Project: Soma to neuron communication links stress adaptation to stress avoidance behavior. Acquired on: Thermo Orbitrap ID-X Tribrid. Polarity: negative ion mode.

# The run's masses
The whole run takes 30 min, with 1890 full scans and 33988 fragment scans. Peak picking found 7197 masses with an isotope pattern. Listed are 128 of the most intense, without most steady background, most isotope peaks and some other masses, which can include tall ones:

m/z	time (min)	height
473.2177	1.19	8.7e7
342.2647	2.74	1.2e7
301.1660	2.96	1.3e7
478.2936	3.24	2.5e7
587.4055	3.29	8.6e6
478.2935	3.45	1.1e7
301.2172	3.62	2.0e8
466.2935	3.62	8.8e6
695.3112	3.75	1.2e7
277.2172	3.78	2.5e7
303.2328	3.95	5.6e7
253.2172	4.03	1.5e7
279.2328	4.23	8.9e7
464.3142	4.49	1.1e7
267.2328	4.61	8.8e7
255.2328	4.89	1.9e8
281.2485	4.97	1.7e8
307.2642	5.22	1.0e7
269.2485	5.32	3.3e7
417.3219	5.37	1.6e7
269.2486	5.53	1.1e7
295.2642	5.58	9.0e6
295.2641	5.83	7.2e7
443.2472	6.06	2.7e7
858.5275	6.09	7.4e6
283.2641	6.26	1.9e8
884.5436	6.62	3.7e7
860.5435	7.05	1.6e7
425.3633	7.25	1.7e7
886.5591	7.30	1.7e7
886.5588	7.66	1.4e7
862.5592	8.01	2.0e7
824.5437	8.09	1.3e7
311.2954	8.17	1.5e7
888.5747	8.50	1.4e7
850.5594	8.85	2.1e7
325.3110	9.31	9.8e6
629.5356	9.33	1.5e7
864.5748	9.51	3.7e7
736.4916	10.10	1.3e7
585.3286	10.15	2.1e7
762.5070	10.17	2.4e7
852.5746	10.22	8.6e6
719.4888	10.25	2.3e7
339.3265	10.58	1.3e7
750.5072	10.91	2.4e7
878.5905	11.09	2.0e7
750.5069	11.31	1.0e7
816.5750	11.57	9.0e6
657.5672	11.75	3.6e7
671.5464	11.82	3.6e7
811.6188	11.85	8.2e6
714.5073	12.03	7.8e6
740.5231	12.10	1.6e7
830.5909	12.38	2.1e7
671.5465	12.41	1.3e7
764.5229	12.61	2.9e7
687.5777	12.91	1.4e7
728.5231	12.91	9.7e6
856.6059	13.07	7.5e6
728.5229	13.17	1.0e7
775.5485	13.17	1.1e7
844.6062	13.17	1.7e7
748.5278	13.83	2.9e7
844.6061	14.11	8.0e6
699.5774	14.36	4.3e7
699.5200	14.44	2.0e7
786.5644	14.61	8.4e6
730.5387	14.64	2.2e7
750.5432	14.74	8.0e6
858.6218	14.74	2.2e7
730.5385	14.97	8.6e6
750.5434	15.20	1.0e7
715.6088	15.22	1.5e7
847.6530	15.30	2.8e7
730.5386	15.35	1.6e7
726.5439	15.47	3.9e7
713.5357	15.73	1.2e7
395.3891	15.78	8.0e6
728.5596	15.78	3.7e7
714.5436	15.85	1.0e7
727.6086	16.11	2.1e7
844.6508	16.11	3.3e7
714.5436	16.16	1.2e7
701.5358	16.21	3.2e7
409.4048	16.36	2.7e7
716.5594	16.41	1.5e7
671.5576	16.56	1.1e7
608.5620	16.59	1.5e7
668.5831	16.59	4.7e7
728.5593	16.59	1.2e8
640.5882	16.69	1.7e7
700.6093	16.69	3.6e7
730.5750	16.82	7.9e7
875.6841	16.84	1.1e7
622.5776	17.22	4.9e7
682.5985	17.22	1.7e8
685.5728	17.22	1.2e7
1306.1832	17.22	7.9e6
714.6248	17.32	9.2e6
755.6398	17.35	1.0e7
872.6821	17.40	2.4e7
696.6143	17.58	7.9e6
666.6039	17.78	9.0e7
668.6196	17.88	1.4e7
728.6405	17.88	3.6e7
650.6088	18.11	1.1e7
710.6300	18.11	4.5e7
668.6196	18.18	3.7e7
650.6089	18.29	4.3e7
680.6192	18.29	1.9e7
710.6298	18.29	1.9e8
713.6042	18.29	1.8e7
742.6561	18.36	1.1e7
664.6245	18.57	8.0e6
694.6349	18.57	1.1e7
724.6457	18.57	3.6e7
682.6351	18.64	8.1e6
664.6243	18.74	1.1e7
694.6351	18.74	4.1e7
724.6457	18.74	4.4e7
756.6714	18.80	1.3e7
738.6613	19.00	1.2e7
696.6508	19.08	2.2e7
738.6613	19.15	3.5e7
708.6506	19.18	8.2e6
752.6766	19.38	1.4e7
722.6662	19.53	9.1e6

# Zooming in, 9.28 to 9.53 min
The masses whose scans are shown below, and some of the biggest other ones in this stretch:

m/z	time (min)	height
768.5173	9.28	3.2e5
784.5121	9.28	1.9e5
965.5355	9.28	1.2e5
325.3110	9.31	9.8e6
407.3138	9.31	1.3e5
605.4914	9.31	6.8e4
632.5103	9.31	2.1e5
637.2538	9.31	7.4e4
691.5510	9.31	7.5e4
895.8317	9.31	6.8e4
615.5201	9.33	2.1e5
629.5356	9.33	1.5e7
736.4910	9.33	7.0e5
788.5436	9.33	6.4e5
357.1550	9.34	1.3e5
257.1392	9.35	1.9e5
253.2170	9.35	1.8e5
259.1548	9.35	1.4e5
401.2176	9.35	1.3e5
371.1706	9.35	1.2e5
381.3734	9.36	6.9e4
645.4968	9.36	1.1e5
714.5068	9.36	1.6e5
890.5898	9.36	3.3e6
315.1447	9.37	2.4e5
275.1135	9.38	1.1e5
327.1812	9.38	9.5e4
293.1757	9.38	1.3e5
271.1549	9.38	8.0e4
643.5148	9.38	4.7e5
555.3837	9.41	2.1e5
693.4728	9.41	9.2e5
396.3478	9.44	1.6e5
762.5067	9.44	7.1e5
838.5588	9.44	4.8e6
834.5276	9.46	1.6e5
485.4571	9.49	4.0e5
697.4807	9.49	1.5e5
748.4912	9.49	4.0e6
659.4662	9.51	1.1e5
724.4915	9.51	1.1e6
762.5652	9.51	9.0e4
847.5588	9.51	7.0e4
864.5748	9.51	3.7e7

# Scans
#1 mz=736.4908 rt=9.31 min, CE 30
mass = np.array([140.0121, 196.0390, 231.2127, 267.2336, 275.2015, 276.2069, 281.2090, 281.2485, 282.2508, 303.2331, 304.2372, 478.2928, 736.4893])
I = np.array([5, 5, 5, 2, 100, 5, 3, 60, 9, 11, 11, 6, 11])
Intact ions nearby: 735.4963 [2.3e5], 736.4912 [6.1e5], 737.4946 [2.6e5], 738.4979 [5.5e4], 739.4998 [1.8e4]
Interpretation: Lipid: PE 18:1_18:4 (C41H72NO8P, [M-H]-).
Peak assignments:
  736.4893 = C41H71NO8P- precursor
  478.2928 = C23H45NO7P-
  303.2331 = C20H31O2-
  281.2485 = C18H33O2-
  275.2015 = C18H27O2-
  231.2127 = C17H27-
  196.0390 = C5H11NO5P-
  140.0121 = C2H7NO4P-

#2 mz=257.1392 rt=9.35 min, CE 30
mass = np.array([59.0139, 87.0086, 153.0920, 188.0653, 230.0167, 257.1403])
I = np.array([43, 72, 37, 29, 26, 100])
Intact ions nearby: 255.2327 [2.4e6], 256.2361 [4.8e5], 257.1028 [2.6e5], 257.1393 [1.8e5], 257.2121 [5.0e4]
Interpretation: Composition C13H21O5-; not identified further. Confidence 0.95.
Peak assignments:
  257.1403 = C13H21O5- precursor
  153.0920 = C9H13O2-
  87.0086 = C3H3O3-
  59.0139 = C2H3O2-

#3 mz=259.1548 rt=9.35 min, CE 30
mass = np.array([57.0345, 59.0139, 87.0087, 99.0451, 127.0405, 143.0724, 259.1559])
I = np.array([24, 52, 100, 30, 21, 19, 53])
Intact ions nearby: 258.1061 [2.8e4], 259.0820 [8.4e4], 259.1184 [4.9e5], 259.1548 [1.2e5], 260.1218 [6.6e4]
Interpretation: Composition C13H23O5-; not identified further. Confidence 1.00.
Peak assignments:
  259.1559 = C13H23O5- precursor
  127.0405 = C6H7O3-
  99.0451 = C5H7O2-
  87.0087 = C3H3O3-
  59.0139 = C2H3O2-
  57.0345 = C3H5O-

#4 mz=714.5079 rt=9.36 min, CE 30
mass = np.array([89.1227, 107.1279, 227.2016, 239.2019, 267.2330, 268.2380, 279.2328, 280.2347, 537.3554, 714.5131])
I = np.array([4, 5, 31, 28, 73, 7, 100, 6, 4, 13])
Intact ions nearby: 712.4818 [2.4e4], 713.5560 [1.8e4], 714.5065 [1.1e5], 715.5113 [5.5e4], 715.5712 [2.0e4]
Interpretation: Tentative composition C39H73NO8P-.
Peak assignments:
  714.5131 = C39H73NO8P- precursor
  537.3554 = C27H54O8P-
  279.2328 = C18H31O2-
  267.2330 = C17H31O2-
  239.2019 = C15H27O2-
  227.2016 = C14H27O2-

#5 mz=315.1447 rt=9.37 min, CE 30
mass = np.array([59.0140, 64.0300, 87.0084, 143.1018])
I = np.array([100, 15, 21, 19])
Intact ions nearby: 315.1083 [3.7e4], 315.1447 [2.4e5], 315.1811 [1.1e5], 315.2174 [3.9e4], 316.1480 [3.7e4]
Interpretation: Composition C15H23O7-; not identified further. Confidence 0.90.
Peak assignments:
  87.0084 = C3H3O3-
  59.0140 = C2H3O2-

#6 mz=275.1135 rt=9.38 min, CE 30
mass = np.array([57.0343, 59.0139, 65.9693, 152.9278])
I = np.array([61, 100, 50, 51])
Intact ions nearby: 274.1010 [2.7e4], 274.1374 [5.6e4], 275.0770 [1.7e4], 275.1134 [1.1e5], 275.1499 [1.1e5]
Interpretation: Composition C12H19O7-; not identified further. Confidence 0.91.
Peak assignments:
  59.0139 = C2H3O2-
  57.0343 = C3H5O-

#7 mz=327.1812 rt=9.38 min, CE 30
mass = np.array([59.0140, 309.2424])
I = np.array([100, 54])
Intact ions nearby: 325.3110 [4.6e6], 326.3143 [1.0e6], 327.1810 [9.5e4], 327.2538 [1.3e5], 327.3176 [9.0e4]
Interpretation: Tentative composition C17H27O6-. Confidence 0.62. The spectrum may be mixed.
Peak assignments:
  59.0140 = C2H3O2-

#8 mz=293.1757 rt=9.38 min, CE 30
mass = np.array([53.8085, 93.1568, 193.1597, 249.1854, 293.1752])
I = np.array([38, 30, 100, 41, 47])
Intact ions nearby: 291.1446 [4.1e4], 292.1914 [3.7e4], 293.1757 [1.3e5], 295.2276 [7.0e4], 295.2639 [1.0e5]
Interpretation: C17H25O4-; most likely C17H26O4 as [M-H]-. No structure assigned. A better scan would help confirm this. Confidence 0.82.
Peak assignments:
  293.1752 = C17H25O4- precursor
  249.1854 = C16H25O2- (CO2 lost)
  193.1597 = C13H21O-
Possible structures for C17H26O4 [M-H]- (probability):
  7% CC(C(=O)O)C(=O)OC1(C(C)C)C2CC3CC(C2)CC1C3
  4% CC(C(=O)O)C(=O)OC1(C(C)C)CC2CC1C1CCCC21
  89% not listed

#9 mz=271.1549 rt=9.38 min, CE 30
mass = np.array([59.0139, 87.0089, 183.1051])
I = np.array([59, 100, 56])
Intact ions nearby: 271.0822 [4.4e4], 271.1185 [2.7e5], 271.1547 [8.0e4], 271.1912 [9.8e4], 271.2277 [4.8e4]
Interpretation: Tentative composition C14H23O5-. Confidence 0.77. The spectrum may be mixed.
Peak assignments:
  87.0089 = C3H3O3-
  59.0139 = C2H3O2-

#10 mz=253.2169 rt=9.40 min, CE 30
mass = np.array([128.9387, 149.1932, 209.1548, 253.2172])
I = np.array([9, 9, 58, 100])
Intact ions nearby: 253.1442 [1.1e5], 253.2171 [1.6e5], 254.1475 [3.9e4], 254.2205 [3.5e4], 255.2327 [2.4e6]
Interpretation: Composition C16H29O2-; not identified further. May be an in-source fragment. Confidence 1.00.
Peak assignments:
  253.2172 = C16H29O2- precursor
  209.1548 = C13H21O2- (C3H8 lost)

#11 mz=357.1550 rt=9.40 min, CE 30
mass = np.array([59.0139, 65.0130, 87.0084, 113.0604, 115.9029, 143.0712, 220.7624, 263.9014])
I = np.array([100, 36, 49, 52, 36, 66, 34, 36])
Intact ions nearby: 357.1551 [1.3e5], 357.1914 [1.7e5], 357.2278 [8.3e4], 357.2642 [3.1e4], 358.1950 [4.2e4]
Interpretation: Composition C17H25O8-; not identified further. Confidence 0.95.
Peak assignments:
  143.0712 = C7H11O3-
  113.0604 = C6H9O2-
  87.0084 = C3H3O3-
  59.0139 = C2H3O2-

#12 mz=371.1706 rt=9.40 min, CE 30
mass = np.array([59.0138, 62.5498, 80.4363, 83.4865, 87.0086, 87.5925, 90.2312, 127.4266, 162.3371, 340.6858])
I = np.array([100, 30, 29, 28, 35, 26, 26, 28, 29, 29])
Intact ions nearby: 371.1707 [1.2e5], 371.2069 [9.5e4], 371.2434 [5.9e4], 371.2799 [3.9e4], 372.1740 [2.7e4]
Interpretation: Composition C18H27O8-; not identified further. Much of the strong signal is not assigned to this ion. The spectrum may be mixed.

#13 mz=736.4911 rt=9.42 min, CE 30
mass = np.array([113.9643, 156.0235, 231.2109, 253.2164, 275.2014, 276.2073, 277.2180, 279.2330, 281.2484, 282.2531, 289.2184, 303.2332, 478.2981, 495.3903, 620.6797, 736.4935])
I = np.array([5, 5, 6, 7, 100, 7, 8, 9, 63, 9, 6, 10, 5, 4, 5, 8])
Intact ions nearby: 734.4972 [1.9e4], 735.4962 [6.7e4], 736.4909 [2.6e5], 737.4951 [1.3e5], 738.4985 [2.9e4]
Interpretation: C41H71NO8P-; most likely C41H72NO8P as [M-H]-. No structure assigned. Confidence 0.98.
Peak assignments:
  736.4935 = C41H71NO8P- precursor
  303.2332 = C20H31O2-
  281.2484 = C18H33O2-
  279.2330 = C18H31O2-
  277.2180 = C18H29O2-
  275.2014 = C18H27O2-
  253.2164 = C16H29O2-
  231.2109 = C17H27-

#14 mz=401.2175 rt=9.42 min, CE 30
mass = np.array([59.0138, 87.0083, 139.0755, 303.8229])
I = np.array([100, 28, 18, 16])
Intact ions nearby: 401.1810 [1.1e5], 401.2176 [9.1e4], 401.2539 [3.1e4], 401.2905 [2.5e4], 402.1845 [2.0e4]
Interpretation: Composition C20H33O8-; not identified further. Confidence 0.99.
Peak assignments:
  139.0755 = C8H11O2-
  87.0083 = C3H3O3-
  59.0138 = C2H3O2-

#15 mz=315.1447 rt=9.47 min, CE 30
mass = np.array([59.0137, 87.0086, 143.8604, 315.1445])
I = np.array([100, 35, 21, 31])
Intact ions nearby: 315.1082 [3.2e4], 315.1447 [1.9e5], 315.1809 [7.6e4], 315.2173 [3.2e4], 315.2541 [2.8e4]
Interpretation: Composition C15H23O7-; not identified further. A better scan would help confirm this. Confidence 0.96.
Peak assignments:
  315.1445 = C15H23O7- precursor
  87.0086 = C3H3O3-
  59.0137 = C2H3O2-

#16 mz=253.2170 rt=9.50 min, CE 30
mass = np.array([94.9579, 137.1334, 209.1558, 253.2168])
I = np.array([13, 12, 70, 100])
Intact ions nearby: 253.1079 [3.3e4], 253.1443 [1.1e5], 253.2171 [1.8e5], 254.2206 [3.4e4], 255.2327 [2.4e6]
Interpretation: Composition C16H29O2-; not identified further. A better scan would help confirm this.

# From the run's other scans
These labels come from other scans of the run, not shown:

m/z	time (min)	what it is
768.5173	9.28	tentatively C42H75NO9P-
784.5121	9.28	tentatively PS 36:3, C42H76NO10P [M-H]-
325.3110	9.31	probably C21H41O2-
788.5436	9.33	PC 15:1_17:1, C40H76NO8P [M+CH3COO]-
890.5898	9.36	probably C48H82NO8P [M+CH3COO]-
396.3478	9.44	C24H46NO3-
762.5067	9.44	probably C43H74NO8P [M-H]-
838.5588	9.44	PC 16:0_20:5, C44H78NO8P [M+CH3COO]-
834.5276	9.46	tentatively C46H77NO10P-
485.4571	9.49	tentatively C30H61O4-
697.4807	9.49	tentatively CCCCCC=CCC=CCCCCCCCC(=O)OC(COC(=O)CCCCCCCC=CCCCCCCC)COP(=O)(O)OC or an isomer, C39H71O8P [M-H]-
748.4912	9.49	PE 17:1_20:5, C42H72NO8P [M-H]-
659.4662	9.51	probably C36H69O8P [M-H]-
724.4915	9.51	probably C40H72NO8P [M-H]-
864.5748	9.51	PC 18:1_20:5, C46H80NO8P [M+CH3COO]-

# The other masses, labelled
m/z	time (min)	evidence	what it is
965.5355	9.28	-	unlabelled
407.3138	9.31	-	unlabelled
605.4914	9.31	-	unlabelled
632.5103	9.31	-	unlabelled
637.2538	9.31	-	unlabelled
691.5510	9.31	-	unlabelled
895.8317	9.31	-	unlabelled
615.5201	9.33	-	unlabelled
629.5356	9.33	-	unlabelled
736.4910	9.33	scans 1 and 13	PE 18:1_18:4, C41H72NO8P [M-H]-
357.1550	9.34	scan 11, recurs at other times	C17H25O8- (perhaps background, or a peak's tail)
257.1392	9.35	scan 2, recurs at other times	C13H21O5- (perhaps background, or a peak's tail)
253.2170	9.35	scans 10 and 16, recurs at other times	C16H29O2- (perhaps background, or a peak's tail)
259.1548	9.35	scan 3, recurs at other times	C13H23O5- (perhaps background, or a peak's tail)
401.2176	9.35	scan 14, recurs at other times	C20H33O8- (perhaps background, or a peak's tail)
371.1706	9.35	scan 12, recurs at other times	probably C18H27O8- (the spectrum may be mixed) (perhaps background, or a peak's tail)
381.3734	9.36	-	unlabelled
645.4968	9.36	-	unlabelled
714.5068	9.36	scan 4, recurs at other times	tentatively C39H73NO8P- (perhaps background, or a peak's tail)
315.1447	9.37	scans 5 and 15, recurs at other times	C15H23O7- (perhaps background, or a peak's tail)
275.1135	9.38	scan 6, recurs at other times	C12H19O7- (perhaps background, or a peak's tail)
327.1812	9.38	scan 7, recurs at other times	tentatively C17H27O6- (the spectrum may be mixed) (perhaps background, or a peak's tail)
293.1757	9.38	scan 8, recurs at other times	probably C17H26O4 [M-H]- (perhaps background, or a peak's tail)
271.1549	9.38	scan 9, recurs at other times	tentatively C14H23O5- (the spectrum may be mixed) (perhaps background, or a peak's tail)
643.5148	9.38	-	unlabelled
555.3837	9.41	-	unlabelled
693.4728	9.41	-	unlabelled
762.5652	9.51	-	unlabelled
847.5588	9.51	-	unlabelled